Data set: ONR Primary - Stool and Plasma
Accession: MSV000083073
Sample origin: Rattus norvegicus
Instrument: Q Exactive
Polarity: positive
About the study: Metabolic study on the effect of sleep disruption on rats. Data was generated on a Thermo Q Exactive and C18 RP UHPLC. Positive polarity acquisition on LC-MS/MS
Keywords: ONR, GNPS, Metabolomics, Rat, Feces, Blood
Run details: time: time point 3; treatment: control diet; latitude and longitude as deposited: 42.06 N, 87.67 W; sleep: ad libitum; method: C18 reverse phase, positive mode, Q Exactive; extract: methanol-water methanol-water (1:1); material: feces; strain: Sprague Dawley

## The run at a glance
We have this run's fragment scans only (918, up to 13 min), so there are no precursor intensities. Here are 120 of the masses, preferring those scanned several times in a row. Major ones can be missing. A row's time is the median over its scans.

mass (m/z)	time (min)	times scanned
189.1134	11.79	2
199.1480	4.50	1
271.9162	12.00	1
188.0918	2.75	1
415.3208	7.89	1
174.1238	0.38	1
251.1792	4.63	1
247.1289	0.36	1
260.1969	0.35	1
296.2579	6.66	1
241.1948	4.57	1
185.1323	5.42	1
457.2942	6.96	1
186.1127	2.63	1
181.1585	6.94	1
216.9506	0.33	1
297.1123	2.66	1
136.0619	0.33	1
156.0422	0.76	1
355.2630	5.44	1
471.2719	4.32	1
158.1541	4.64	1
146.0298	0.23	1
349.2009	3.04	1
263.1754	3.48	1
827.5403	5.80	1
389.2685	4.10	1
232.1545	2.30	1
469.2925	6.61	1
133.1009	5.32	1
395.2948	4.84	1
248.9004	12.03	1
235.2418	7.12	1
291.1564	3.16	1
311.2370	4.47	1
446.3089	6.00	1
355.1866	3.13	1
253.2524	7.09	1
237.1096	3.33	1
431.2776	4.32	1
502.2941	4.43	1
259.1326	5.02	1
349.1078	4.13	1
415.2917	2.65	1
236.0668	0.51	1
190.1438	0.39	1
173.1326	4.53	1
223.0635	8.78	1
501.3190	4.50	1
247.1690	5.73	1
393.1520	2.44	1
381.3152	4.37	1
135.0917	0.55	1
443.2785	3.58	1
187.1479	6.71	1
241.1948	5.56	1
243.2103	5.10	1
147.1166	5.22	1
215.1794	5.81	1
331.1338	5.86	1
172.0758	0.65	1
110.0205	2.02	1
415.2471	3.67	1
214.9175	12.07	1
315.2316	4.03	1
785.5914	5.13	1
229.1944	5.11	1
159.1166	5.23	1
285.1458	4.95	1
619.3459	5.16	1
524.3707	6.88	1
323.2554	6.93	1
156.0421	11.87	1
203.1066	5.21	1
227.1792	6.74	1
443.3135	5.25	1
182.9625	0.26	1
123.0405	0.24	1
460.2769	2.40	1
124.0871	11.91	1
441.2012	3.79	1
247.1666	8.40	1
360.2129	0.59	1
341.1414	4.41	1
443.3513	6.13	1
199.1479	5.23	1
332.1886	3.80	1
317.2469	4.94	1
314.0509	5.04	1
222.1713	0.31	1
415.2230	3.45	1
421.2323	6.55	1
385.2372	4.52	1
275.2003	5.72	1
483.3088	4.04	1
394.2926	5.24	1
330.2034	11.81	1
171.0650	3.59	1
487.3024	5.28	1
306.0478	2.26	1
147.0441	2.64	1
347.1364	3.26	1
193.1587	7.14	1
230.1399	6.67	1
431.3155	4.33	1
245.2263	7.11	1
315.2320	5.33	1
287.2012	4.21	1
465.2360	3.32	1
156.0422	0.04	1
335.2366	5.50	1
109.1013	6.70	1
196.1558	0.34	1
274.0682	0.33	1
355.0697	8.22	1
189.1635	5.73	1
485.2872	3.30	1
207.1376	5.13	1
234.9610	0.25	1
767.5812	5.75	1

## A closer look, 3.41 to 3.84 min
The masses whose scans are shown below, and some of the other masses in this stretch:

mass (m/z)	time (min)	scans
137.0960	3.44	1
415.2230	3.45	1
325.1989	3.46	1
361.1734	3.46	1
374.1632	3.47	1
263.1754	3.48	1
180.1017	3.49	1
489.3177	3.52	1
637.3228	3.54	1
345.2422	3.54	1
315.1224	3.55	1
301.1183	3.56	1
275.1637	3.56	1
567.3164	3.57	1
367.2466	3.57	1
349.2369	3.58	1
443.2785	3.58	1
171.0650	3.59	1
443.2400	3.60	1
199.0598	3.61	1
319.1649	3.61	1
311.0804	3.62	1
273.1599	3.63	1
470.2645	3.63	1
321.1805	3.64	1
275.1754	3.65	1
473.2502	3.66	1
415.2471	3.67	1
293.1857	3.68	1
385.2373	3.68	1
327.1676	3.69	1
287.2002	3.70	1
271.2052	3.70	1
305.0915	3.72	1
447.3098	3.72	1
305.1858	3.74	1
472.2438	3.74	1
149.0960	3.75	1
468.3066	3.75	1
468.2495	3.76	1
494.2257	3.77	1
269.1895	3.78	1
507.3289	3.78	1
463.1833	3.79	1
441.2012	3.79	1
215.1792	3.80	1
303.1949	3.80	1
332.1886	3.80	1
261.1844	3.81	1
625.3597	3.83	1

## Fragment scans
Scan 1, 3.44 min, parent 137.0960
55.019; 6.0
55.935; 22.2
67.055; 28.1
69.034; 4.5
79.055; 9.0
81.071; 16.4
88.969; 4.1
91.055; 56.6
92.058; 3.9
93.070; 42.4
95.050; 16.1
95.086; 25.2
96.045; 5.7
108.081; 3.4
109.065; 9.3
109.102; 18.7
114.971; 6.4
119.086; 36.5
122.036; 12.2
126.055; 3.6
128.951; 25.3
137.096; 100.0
Ion formula C9H13O+; adduct and structure open.
Annotated peaks:
m/z 55.019 C3H3O+
m/z 67.055 C5H7+
m/z 69.034 C4H5O+
m/z 79.055 C6H7+
m/z 81.071 C6H9+
m/z 91.055 C7H7+
m/z 93.070 C7H9+
m/z 95.050 C6H7O+
m/z 95.086 C7H11+
m/z 109.065 C7H9O+
m/z 109.102 C8H13+
m/z 119.086 C9H11+
m/z 137.096 C9H13O+ precursor

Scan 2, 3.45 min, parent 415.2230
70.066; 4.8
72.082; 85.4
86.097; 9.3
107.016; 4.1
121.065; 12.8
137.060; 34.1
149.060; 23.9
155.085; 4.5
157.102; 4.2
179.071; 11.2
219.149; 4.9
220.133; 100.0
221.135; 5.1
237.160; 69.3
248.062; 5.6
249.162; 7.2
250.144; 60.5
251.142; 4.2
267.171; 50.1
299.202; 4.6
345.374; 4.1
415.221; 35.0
C23H31N2O5+; most likely C23H30N2O5 as [M+H]+. No structure assigned. Class: Phenols.
Structure candidates for C23H30N2O5 [M+H]+, most likely first:
COc1cc(CCC(=O)NCCCCNC(=O)CCc2ccc(O)cc2)ccc1O (in silico): 0.20
something else: 0.80
Annotated peaks:
m/z 70.066 C4H8N+
m/z 72.082 C4H10N+
m/z 86.097 C5H12N+
m/z 121.065 C8H9O+
m/z 137.060 C8H9O2+
m/z 149.060 C9H9O2+
m/z 157.102 C12H13+
m/z 179.071 C10H11O3+
m/z 219.149 C13H19N2O+
m/z 220.133 C13H18NO2+
m/z 237.160 C13H21N2O2+
m/z 250.144 C14H20NO3+
m/z 267.171 C14H23N2O3+
m/z 299.202 C20H27O2+
m/z 415.221 C23H31N2O5+ precursor

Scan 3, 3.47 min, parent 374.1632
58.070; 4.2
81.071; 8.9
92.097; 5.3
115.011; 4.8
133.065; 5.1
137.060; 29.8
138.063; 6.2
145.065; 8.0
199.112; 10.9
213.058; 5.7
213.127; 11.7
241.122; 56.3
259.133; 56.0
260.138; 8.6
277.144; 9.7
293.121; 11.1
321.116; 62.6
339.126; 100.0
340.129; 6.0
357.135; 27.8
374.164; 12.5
C17H28NO6S+; most likely C17H24O6S as [M+NH4]+. No structure assigned.
Annotated peaks:
m/z 81.071 C6H9+
m/z 133.065 C9H9O+
m/z 137.060 C8H9O2+
m/z 145.065 C10H9O+
m/z 199.112 C14H15O+
m/z 213.058 C10H13O3S+
m/z 213.127 C15H17O+
m/z 241.122 C16H17O2+
m/z 259.133 C16H19O3+
m/z 277.144 C16H21O4+
m/z 293.121 C16H21O3S+
m/z 321.116 C17H21O4S+
m/z 339.126 C17H23O5S+
m/z 374.164 C17H28NO6S+ precursor

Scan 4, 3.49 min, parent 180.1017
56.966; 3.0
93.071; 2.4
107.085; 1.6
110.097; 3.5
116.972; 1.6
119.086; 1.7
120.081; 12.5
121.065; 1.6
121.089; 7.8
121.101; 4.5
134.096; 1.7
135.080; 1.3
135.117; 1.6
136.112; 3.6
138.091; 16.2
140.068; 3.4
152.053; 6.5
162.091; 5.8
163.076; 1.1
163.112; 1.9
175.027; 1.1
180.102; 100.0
Ion formula C10H14NO2+; adduct and structure open.
Annotated peaks:
m/z 93.071 C7H9+
m/z 107.085 C8H11+
m/z 110.097 C7H12N+
m/z 119.086 C9H11+
m/z 120.081 C8H10N+
m/z 121.065 C8H9O+
m/z 121.089 C8H11N+•
m/z 121.101 C9H13+
m/z 134.096 C9H12N+
m/z 135.080 C9H11O+
m/z 136.112 C9H14N+
m/z 138.091 C8H12NO+
m/z 162.091 C10H12NO+
m/z 163.076 C10H11O2+
m/z 180.102 C10H14NO2+ precursor

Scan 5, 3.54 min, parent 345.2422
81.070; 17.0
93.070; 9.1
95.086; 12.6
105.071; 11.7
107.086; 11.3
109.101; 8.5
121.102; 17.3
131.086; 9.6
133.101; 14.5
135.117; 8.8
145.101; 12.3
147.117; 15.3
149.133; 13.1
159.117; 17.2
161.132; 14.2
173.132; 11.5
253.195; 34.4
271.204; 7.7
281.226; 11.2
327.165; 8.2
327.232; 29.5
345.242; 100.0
Ion formula C22H33O3+; adduct and structure open.
Structure candidates, most likely first:
Dinorhyocholic acid, CC(C(=O)O)C1CCC2C3C(O)C(O)C4CC(O)CCC4(C)C3CCC12C as [M+H-2H2O]+: 0.17
CC1C(=O)OC2CC3C4CCC5CC6OC6CC5(C)C4CCC3(C)C21 as [M+H]+: 0.09
CC1C(=O)OC2CC3C4CCC5CC(O)C(O)CC5(C)C4CCC3(C)C21 as [M+H-H2O]+: 0.07
CC(C(=O)O)C1CCC2C3CC(=O)C45CC4CCC5(C)C3CCC12C as [M+H]+: 0.04
CC1C(=O)OC2CC3C4CCC5CC(=O)CCC5(C)C4CCC3(C)C21 as [M+H]+: 0.04
something else: 0.59
Annotated peaks:
m/z 81.070 C6H9+
m/z 93.070 C7H9+
m/z 95.086 C7H11+
m/z 105.071 C8H9+
m/z 107.086 C8H11+
m/z 109.101 C8H13+
m/z 121.102 C9H13+
m/z 131.086 C10H11+
m/z 133.101 C10H13+
m/z 135.117 C10H15+
m/z 145.101 C11H13+
m/z 147.117 C11H15+
m/z 149.133 C11H17+
m/z 159.117 C12H15+
m/z 161.132 C12H17+
m/z 173.132 C13H17+
m/z 253.195 C19H25+
m/z 281.226 C21H29+
m/z 327.232 C22H31O2+
m/z 345.242 C22H33O3+ precursor

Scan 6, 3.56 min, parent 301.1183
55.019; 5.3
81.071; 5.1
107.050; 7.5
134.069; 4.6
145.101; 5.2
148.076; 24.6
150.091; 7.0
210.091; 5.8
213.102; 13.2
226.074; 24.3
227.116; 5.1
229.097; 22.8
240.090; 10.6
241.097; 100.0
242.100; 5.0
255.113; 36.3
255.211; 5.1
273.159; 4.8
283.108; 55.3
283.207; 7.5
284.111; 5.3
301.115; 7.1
C16H17N2O4+; most likely C16H16N2O4 as [M+H]+. No structure assigned.
Structure candidates for C16H16N2O4 [M+H]+, most likely first:
C=CC1=C(C)C(=CC2=NC(=O)C(CCC(=O)O)=C2C)NC1=O: 0.16
something else: 0.84
Annotated peaks:
m/z 55.019 C3H3O+
m/z 81.071 C6H9+
m/z 107.050 C7H7O+
m/z 145.101 C11H13+
m/z 148.076 C9H10NO+
m/z 150.091 C9H12NO+
m/z 210.091 C14H12NO+
m/z 213.102 C13H13N2O+
m/z 226.074 C13H10N2O2+•
m/z 229.097 C13H13N2O2+
m/z 240.090 C14H12N2O2+•
m/z 241.097 C14H13N2O2+
m/z 255.113 C15H15N2O2+
m/z 283.108 C16H15N2O3+

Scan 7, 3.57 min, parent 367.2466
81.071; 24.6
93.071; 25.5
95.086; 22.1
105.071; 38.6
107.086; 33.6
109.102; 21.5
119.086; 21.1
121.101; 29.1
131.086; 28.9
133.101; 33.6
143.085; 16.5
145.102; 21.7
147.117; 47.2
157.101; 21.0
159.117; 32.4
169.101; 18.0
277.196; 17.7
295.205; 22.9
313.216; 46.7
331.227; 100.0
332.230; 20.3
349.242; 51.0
C21H35O5+; most likely C21H34O5 as [M+H]+. No structure assigned. Class: Steroids and steroid derivatives.
Structure candidates for C21H34O5 [M+H]+, most likely first:
Cortolone, CC12CCC(O)CC1CCC1C2C(=O)CC2(C)C1CCC2(O)C(O)CO: 0.19
CC12CC(=O)C3C(CCC4C(O)C(O)CCC43C)C1CCC2C(O)CO (in silico): 0.03
something else: 0.78
Annotated peaks:
m/z 81.071 C6H9+
m/z 93.071 C7H9+
m/z 95.086 C7H11+
m/z 105.071 C8H9+
m/z 107.086 C8H11+
m/z 109.102 C8H13+
m/z 119.086 C9H11+
m/z 121.101 C9H13+
m/z 131.086 C10H11+
m/z 133.101 C10H13+
m/z 143.085 C11H11+
m/z 145.102 C11H13+
m/z 147.117 C11H15+
m/z 157.101 C12H13+
m/z 159.117 C12H15+
m/z 169.101 C13H13+
m/z 277.196 C21H25+
m/z 295.205 C21H27O+
m/z 313.216 C21H29O2+
m/z 331.227 C21H31O3+

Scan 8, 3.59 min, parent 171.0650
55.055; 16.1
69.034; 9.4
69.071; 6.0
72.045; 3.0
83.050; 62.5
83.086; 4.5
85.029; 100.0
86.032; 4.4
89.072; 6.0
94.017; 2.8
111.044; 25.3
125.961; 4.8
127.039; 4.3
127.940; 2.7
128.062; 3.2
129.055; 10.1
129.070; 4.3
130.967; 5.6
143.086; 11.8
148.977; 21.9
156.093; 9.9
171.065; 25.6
Ion formula C8H11O4+; adduct and structure open.
Annotated peaks:
m/z 55.055 C4H7+
m/z 69.034 C4H5O+
m/z 69.071 C5H9+
m/z 83.050 C5H7O+
m/z 83.086 C6H11+
m/z 85.029 C4H5O2+
m/z 111.044 C6H7O2+
m/z 127.039 C6H7O3+
m/z 129.055 C6H9O3+
m/z 171.065 C8H11O4+ precursor

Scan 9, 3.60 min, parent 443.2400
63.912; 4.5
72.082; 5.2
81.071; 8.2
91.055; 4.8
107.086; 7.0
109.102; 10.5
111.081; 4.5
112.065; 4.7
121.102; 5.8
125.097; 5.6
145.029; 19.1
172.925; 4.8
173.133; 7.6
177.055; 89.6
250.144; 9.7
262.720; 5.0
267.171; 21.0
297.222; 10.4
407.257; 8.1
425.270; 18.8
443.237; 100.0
By mass alone: 173.133 C13H17+, 125.097 C8H13O+, 121.102 C9H13+, 111.081 C7H11O+, 109.102 C8H13+, 107.086 C8H11+, 91.055 C7H7+, 81.071 C6H9+.

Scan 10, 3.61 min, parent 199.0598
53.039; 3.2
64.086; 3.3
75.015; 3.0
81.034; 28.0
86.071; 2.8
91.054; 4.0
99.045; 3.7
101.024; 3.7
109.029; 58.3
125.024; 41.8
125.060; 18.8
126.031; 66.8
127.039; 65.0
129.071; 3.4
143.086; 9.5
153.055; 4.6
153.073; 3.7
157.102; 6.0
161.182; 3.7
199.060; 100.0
C9H11O5+; most likely C9H10O5 as [M+H]+. No structure assigned.
Annotated peaks:
m/z 53.039 C4H5+
m/z 81.034 C5H5O+
m/z 91.054 C7H7+
m/z 99.045 C5H7O2+
m/z 101.024 C4H5O3+
m/z 109.029 C6H5O2+
m/z 125.024 C6H5O3+
m/z 125.060 C7H9O2+
m/z 126.031 C6H6O3+•
m/z 127.039 C6H7O3+
m/z 153.055 C8H9O3+
m/z 199.060 C9H11O5+ precursor

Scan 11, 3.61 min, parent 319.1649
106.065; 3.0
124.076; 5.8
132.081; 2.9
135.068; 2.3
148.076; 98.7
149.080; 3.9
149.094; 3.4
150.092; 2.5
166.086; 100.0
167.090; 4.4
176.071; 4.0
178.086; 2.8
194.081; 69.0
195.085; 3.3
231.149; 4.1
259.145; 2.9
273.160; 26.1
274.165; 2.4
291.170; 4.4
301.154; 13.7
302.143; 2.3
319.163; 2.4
C17H23N2O4+; most likely C17H22N2O4 as [M+H]+. No structure assigned.
Annotated peaks:
m/z 124.076 C7H10NO+
m/z 148.076 C9H10NO+
m/z 166.086 C9H12NO2+
m/z 176.071 C10H10NO2+
m/z 194.081 C10H12NO3+
m/z 231.149 C14H19N2O+
m/z 273.160 C16H21N2O2+
m/z 291.170 C16H23N2O3+
m/z 319.163 C17H23N2O4+ precursor

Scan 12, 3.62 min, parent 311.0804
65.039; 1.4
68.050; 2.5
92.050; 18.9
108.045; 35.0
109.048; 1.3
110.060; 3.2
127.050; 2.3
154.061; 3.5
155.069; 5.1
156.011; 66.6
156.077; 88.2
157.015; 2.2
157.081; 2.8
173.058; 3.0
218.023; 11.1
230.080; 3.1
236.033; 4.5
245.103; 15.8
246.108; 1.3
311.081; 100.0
Sulfadimethoxine, C12H14N4O4S, [M+H]+, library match (level 2). SMILES COc1nc(NS(=O)(=O)c2ccc(N)cc2)cc(OC)n1 The isomer Sulfadoxine (COc1ncnc(NS(=O)(=O)c2ccc(N)cc2)c1OC) fits about as well. Compound class: Benzenoids / Benzene and substituted derivatives.
Annotated peaks:
m/z 65.039 C5H5+
m/z 92.050 C6H6N+
m/z 108.045 C6H6NO+
m/z 110.060 C6H8NO+
m/z 127.050 C5H7N2O2+
m/z 154.061 C6H8N3O2+
m/z 156.011 C6H6NO2S+
m/z 156.077 C6H10N3O2+
m/z 218.023 C6H8N3O4S+
m/z 245.103 C12H13N4O2+
m/z 311.081 C12H15N4O4S+ precursor

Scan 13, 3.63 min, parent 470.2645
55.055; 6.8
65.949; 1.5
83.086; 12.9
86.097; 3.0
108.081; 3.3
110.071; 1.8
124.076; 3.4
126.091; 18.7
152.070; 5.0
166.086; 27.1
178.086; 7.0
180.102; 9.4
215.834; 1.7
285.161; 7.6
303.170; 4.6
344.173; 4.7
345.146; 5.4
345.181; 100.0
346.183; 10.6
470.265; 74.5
Ion formula C26H36N3O5+; adduct and structure open. May be an in-source fragment.
Annotated peaks:
m/z 55.055 C4H7+
m/z 83.086 C6H11+
m/z 126.091 C7H12NO+
m/z 152.070 C8H10NO2+
m/z 166.086 C9H12NO2+
m/z 178.086 C10H12NO2+
m/z 180.102 C10H14NO2+
m/z 285.161 C17H21N2O2+
m/z 345.146 C18H21N2O5+
m/z 345.181 C19H25N2O4+
m/z 470.265 C26H36N3O5+ precursor

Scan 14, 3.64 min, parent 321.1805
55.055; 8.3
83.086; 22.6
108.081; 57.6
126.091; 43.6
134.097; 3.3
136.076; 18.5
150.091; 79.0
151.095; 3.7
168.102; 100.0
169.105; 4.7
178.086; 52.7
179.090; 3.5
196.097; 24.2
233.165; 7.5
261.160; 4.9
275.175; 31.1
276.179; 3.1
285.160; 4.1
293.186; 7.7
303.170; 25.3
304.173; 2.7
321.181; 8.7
C17H25N2O4+; most likely C17H24N2O4 as [M+H]+. No structure assigned.
Annotated peaks:
m/z 55.055 C4H7+
m/z 83.086 C6H11+
m/z 108.081 C7H10N+
m/z 126.091 C7H12NO+
m/z 136.076 C8H10NO+
m/z 150.091 C9H12NO+
m/z 168.102 C9H14NO2+
m/z 178.086 C10H12NO2+
m/z 196.097 C10H14NO3+
m/z 233.165 C14H21N2O+
m/z 261.160 C15H21N2O2+
m/z 275.175 C16H23N2O2+
m/z 285.160 C17H21N2O2+
m/z 293.186 C16H25N2O3+
m/z 303.170 C17H23N2O3+
m/z 321.181 C17H25N2O4+ precursor

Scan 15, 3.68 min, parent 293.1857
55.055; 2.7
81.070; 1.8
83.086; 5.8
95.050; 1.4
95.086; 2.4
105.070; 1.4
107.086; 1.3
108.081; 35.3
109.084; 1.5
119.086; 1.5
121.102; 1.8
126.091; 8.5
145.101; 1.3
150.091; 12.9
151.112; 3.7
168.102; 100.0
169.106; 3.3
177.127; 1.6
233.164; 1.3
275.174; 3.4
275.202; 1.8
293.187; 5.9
Ion formula C16H25N2O3+; adduct and structure open.
Annotated peaks:
m/z 83.086 C6H11+
m/z 108.081 C7H10N+
m/z 126.091 C7H12NO+
m/z 150.091 C9H12NO+
m/z 168.102 C9H14NO2+
m/z 293.187 C16H25N2O3+ precursor

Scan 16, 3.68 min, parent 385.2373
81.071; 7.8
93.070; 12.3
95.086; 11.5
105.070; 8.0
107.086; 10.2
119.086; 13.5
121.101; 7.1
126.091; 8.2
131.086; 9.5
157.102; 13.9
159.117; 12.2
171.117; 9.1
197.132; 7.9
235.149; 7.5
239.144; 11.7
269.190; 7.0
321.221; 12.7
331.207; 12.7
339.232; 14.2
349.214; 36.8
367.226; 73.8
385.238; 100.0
Ion formula C24H33O4+; adduct and structure open. Class: Steroids and steroid derivatives.
Structure candidates for C24H34O5 [M+H-H2O]+, most likely first:
CC(CCC(=O)O)C1CCC2C3CC(=O)C4CC(=O)CCC4(C)C3CC(=O)C12C: 0.07
Dehydrocholic acid, CC(CCC(=O)O)C1CCC2C3C(=O)CC4CC(=O)CCC4(C)C3CC(=O)C12C: 0.06
3,12,15-Trioxo-5beta-cholan-24-oic Acid, CC(CCC(=O)O)C1CC(=O)C2C3CCC4CC(=O)CCC4(C)C3CC(=O)C12C: 0.03
something else: 0.84
Annotated peaks:
m/z 81.071 C6H9+
m/z 93.070 C7H9+
m/z 95.086 C7H11+
m/z 105.070 C8H9+
m/z 107.086 C8H11+
m/z 119.086 C9H11+
m/z 121.101 C9H13+
m/z 131.086 C10H11+
m/z 157.102 C12H13+
m/z 159.117 C12H15+
m/z 171.117 C13H15+
m/z 197.132 C15H17+
m/z 235.149 C18H19+
m/z 239.144 C17H19O+
m/z 269.190 C19H25O+
m/z 321.221 C23H29O+
m/z 331.207 C24H27O+
m/z 339.232 C23H31O2+
m/z 367.226 C24H31O3+
m/z 385.238 C24H33O4+ precursor

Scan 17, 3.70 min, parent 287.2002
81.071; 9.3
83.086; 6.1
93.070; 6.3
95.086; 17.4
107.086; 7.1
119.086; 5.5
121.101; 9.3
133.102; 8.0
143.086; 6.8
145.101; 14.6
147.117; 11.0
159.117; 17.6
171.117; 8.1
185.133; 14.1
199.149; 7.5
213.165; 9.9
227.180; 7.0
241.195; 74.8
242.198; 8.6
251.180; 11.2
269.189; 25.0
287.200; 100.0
Ion formula C19H27O2+; adduct and structure open.
Annotated peaks:
m/z 81.071 C6H9+
m/z 83.086 C6H11+
m/z 93.070 C7H9+
m/z 95.086 C7H11+
m/z 107.086 C8H11+
m/z 119.086 C9H11+
m/z 121.101 C9H13+
m/z 133.102 C10H13+
m/z 143.086 C11H11+
m/z 145.101 C11H13+
m/z 147.117 C11H15+
m/z 159.117 C12H15+
m/z 171.117 C13H15+
m/z 185.133 C14H17+
m/z 199.149 C15H19+
m/z 213.165 C16H21+
m/z 227.180 C17H23+
m/z 241.195 C18H25+
m/z 251.180 C19H23+
m/z 287.200 C19H27O2+ precursor

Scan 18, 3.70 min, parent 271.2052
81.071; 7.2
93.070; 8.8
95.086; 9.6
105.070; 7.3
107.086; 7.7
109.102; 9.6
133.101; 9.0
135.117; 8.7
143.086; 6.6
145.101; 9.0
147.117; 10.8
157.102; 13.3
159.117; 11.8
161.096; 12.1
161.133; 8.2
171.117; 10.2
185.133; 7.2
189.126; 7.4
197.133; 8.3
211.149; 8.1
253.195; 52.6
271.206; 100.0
Ion formula C19H27O+; adduct and structure open. Class: Steroids and steroid derivatives.
Annotated peaks:
m/z 81.071 C6H9+
m/z 93.070 C7H9+
m/z 95.086 C7H11+
m/z 105.070 C8H9+
m/z 107.086 C8H11+
m/z 109.102 C8H13+
m/z 133.101 C10H13+
m/z 135.117 C10H15+
m/z 143.086 C11H11+
m/z 145.101 C11H13+
m/z 147.117 C11H15+
m/z 157.102 C12H13+
m/z 159.117 C12H15+
m/z 161.096 C11H13O+
m/z 161.133 C12H17+
m/z 171.117 C13H15+
m/z 185.133 C14H17+
m/z 197.133 C15H17+
m/z 211.149 C16H19+
m/z 253.195 C19H25+
m/z 271.206 C19H27O+ precursor

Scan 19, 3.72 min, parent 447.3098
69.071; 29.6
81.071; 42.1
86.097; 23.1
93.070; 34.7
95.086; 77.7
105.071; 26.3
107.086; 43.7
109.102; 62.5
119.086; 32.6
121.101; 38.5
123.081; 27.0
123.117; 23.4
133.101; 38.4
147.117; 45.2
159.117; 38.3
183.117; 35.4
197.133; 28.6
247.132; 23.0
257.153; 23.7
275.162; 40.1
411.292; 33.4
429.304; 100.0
By mass alone: 159.117 C12H15+, 147.117 C11H15+, 133.101 C10H13+, 123.117 C9H15+, 123.081 C8H11O+, 121.101 C9H13+, 119.086 C9H11+, 109.102 C8H13+, 107.086 C8H11+, 105.071 C8H9+, 95.086 C7H11+, 93.070 C7H9+, 86.097 C5H12N+, 81.071 C6H9+, 69.071 C5H9+. Possible markers: 86.097 (leucine or isoleucine immonium).

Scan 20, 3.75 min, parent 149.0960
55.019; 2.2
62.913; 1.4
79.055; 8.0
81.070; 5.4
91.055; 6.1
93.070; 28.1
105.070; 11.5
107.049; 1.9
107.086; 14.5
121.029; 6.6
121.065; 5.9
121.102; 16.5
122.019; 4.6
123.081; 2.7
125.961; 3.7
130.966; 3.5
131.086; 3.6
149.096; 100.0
Ion formula C10H13O+; adduct and structure open.
Annotated peaks:
m/z 55.019 C3H3O+
m/z 79.055 C6H7+
m/z 81.070 C6H9+
m/z 91.055 C7H7+
m/z 93.070 C7H9+
m/z 105.070 C8H9+
m/z 107.049 C7H7O+
m/z 107.086 C8H11+
m/z 121.065 C8H9O+
m/z 121.102 C9H13+
m/z 123.081 C8H11O+
m/z 131.086 C10H11+
m/z 149.096 C10H13O+ precursor

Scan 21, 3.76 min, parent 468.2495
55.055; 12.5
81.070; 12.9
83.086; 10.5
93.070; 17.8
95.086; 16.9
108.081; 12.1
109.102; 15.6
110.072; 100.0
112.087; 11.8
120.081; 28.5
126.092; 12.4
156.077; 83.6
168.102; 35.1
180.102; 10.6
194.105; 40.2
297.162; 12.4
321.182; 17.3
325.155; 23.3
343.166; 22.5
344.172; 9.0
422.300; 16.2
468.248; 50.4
Best ion formula, uncertain: C26H34N3O5+.
Annotated peaks:
m/z 55.055 C4H7+
m/z 81.070 C6H9+
m/z 83.086 C6H11+
m/z 93.070 C7H9+
m/z 95.086 C7H11+
m/z 108.081 C7H10N+
m/z 109.102 C8H13+
m/z 110.072 C5H8N3+
m/z 112.087 C5H10N3+
m/z 120.081 C8H10N+
m/z 126.092 C7H12NO+
m/z 156.077 C6H10N3O2+
m/z 168.102 C9H14NO2+
m/z 180.102 C10H14NO2+
m/z 194.105 C10H14N2O2+•
m/z 297.162 C18H21N2O2+
m/z 321.182 C17H25N2O4+
m/z 325.155 C19H21N2O3+
m/z 343.166 C19H23N2O4+
m/z 468.248 C26H34N3O5+ precursor

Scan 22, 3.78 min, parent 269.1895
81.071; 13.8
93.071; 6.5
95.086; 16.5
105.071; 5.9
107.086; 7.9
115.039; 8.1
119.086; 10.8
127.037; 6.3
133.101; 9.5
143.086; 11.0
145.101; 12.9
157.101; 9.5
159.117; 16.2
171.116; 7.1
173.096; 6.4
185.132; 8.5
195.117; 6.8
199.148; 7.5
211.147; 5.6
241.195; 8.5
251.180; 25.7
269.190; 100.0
Ion formula C19H25O+; adduct and structure open.
Annotated peaks:
m/z 81.071 C6H9+
m/z 93.071 C7H9+
m/z 95.086 C7H11+
m/z 105.071 C8H9+
m/z 107.086 C8H11+
m/z 119.086 C9H11+
m/z 133.101 C10H13+
m/z 143.086 C11H11+
m/z 145.101 C11H13+
m/z 157.101 C12H13+
m/z 159.117 C12H15+
m/z 171.116 C13H15+
m/z 173.096 C12H13O+
m/z 185.132 C14H17+
m/z 195.117 C15H15+
m/z 199.148 C15H19+
m/z 241.195 C18H25+
m/z 251.180 C19H23+
m/z 269.190 C19H25O+ precursor

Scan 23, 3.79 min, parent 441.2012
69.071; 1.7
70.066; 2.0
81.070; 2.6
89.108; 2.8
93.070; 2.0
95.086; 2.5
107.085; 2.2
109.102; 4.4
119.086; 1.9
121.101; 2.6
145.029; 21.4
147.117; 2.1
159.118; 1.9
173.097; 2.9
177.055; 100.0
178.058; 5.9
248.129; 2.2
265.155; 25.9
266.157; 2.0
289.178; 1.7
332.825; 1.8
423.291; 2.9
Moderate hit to Diferuloyl putrescine, COc1cc(C=CC(=O)NCCCCNC(=O)C=Cc2ccc(O)c(OC)c2)ccc1O; C24H28N2O6 as [M+H]+. The formula is firmer than the structure. (Benzenoids / Phenols).
Annotated peaks:
m/z 145.029 C9H5O2+
m/z 177.055 C10H9O3+
m/z 248.129 C14H18NO3+
m/z 265.155 C14H21N2O3+

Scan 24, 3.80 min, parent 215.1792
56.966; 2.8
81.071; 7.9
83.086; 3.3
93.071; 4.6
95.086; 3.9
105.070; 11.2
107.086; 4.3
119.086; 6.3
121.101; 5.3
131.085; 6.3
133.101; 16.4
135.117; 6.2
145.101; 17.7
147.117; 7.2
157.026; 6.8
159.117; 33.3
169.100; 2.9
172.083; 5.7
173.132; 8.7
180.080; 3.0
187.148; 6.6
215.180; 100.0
Ion formula C16H23+; adduct and structure open.
Annotated peaks:
m/z 81.071 C6H9+
m/z 83.086 C6H11+
m/z 93.071 C7H9+
m/z 95.086 C7H11+
m/z 105.070 C8H9+
m/z 107.086 C8H11+
m/z 119.086 C9H11+
m/z 121.101 C9H13+
m/z 131.085 C10H11+
m/z 133.101 C10H13+
m/z 135.117 C10H15+
m/z 145.101 C11H13+
m/z 147.117 C11H15+
m/z 159.117 C12H15+
m/z 173.132 C13H17+
m/z 187.148 C14H19+
m/z 215.180 C16H23+ precursor

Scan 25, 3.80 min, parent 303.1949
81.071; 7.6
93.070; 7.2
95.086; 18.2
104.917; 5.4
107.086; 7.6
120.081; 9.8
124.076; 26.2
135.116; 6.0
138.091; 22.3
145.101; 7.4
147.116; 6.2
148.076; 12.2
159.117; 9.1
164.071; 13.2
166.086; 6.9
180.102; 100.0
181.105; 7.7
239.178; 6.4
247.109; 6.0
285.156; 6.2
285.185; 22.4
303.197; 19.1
Ion formula C19H27O3+; adduct and structure open. This scan alone may not settle the call. Some main peaks are unassigned, so the spectrum may be mixed.

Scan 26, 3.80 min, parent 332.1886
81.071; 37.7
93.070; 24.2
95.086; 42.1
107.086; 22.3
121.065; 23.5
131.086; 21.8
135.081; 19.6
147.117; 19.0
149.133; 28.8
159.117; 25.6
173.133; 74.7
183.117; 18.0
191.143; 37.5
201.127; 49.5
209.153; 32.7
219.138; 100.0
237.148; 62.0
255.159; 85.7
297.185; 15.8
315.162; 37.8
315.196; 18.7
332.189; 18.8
Ion formula C16H30NO4S+; adduct and structure open.
Annotated peaks:
m/z 81.071 C6H9+
m/z 93.070 C7H9+
m/z 95.086 C7H11+
m/z 107.086 C8H11+
m/z 121.065 C8H9O+
m/z 131.086 C10H11+
m/z 135.081 C9H11O+
m/z 147.117 C11H15+
m/z 149.133 C11H17+
m/z 159.117 C12H15+
m/z 173.133 C13H17+
m/z 183.117 C14H15+
m/z 191.143 C13H19O+
m/z 201.127 C14H17O+
m/z 209.153 C13H21O2+
m/z 219.138 C14H19O2+
m/z 237.148 C14H21O3+
m/z 255.159 C14H23O4+
m/z 315.162 C16H27O4S+
m/z 332.189 C16H30NO4S+ precursor

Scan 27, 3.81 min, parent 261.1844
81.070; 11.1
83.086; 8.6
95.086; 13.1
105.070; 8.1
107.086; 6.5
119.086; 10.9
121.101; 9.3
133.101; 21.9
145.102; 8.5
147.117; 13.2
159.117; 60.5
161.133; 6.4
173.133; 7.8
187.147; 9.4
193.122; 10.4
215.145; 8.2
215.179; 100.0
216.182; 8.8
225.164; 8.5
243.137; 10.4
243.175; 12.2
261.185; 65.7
Ion formula C17H25O2+; adduct and structure open.
Annotated peaks:
m/z 81.070 C6H9+
m/z 83.086 C6H11+
m/z 95.086 C7H11+
m/z 105.070 C8H9+
m/z 107.086 C8H11+
m/z 119.086 C9H11+
m/z 121.101 C9H13+
m/z 133.101 C10H13+
m/z 145.102 C11H13+
m/z 147.117 C11H15+
m/z 159.117 C12H15+
m/z 161.133 C12H17+
m/z 173.133 C13H17+
m/z 193.122 C12H17O2+
m/z 215.179 C16H23+
m/z 225.164 C17H21+
m/z 243.175 C17H23O+
m/z 261.185 C17H25O2+ precursor

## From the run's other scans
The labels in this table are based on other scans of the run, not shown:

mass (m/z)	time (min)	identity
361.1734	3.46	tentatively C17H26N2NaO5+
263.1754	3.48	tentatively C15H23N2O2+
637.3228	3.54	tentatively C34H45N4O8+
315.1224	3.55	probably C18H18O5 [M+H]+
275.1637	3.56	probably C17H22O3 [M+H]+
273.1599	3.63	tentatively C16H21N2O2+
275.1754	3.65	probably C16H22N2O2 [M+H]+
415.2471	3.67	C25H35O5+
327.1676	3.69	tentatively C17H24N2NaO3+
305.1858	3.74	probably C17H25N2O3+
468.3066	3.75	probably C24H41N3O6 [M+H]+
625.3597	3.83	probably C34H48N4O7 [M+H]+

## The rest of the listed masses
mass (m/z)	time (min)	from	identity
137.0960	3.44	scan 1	C9H13O+
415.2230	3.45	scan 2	probably C23H30N2O5 [M+H]+
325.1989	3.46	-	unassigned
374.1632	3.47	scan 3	probably C17H24O6S [M+NH4]+
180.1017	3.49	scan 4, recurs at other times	C10H14NO2+ (perhaps background, or a peak's tail)
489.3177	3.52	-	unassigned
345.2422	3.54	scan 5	C22H33O3+
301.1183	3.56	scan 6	probably C16H16N2O4 [M+H]+
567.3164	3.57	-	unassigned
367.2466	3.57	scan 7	probably C21H34O5 [M+H]+
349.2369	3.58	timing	probably [M+H-H2O]+ of the molecule that gives 367.2466 (C21H34O5)
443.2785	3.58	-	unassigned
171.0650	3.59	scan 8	C8H11O4+
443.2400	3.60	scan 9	unassigned
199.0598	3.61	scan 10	probably C9H10O5 [M+H]+
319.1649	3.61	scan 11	probably C17H22N2O4 [M+H]+
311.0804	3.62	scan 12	putatively Sulfadimethoxine or an isomer, C12H14N4O4S [M+H]+, often an added standard
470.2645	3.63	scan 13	probably C26H36N3O5+
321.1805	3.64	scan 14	probably C17H24N2O4 [M+H]+
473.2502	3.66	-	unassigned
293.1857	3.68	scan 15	C16H25N2O3+
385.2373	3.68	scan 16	C24H33O4+
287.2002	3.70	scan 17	C19H27O2+
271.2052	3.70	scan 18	C19H27O+
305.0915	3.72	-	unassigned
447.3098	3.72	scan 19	unassigned
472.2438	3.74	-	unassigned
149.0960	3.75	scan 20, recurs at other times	C10H13O+ (perhaps background, or a peak's tail)
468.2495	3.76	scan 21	tentatively C26H34N3O5+
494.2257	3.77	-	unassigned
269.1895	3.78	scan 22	C19H25O+
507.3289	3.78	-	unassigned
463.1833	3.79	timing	probably [M+Na]+ of the molecule that gives 441.2012 (tentatively Diferuloyl putrescine or an isomer)
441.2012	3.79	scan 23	tentatively Diferuloyl putrescine or an isomer, C24H28N2O6 [M+H]+
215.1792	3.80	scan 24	C16H23+
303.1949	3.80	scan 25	probably C19H27O3+ (the spectrum may be mixed)
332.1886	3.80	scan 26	C16H30NO4S+
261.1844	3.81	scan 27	C17H25O2+

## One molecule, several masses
- At 3.57 min, 2 masses probably come from one molecule, C21H34O5: 367.2466 [M+H]+ and 349.2369 [M+H-H2O]+.
- At 3.79 min, 2 masses probably come from one molecule, tentatively Diferuloyl putrescine or an isomer (C24H28N2O6): 441.2012 [M+H]+ and 463.1833 [M+Na]+.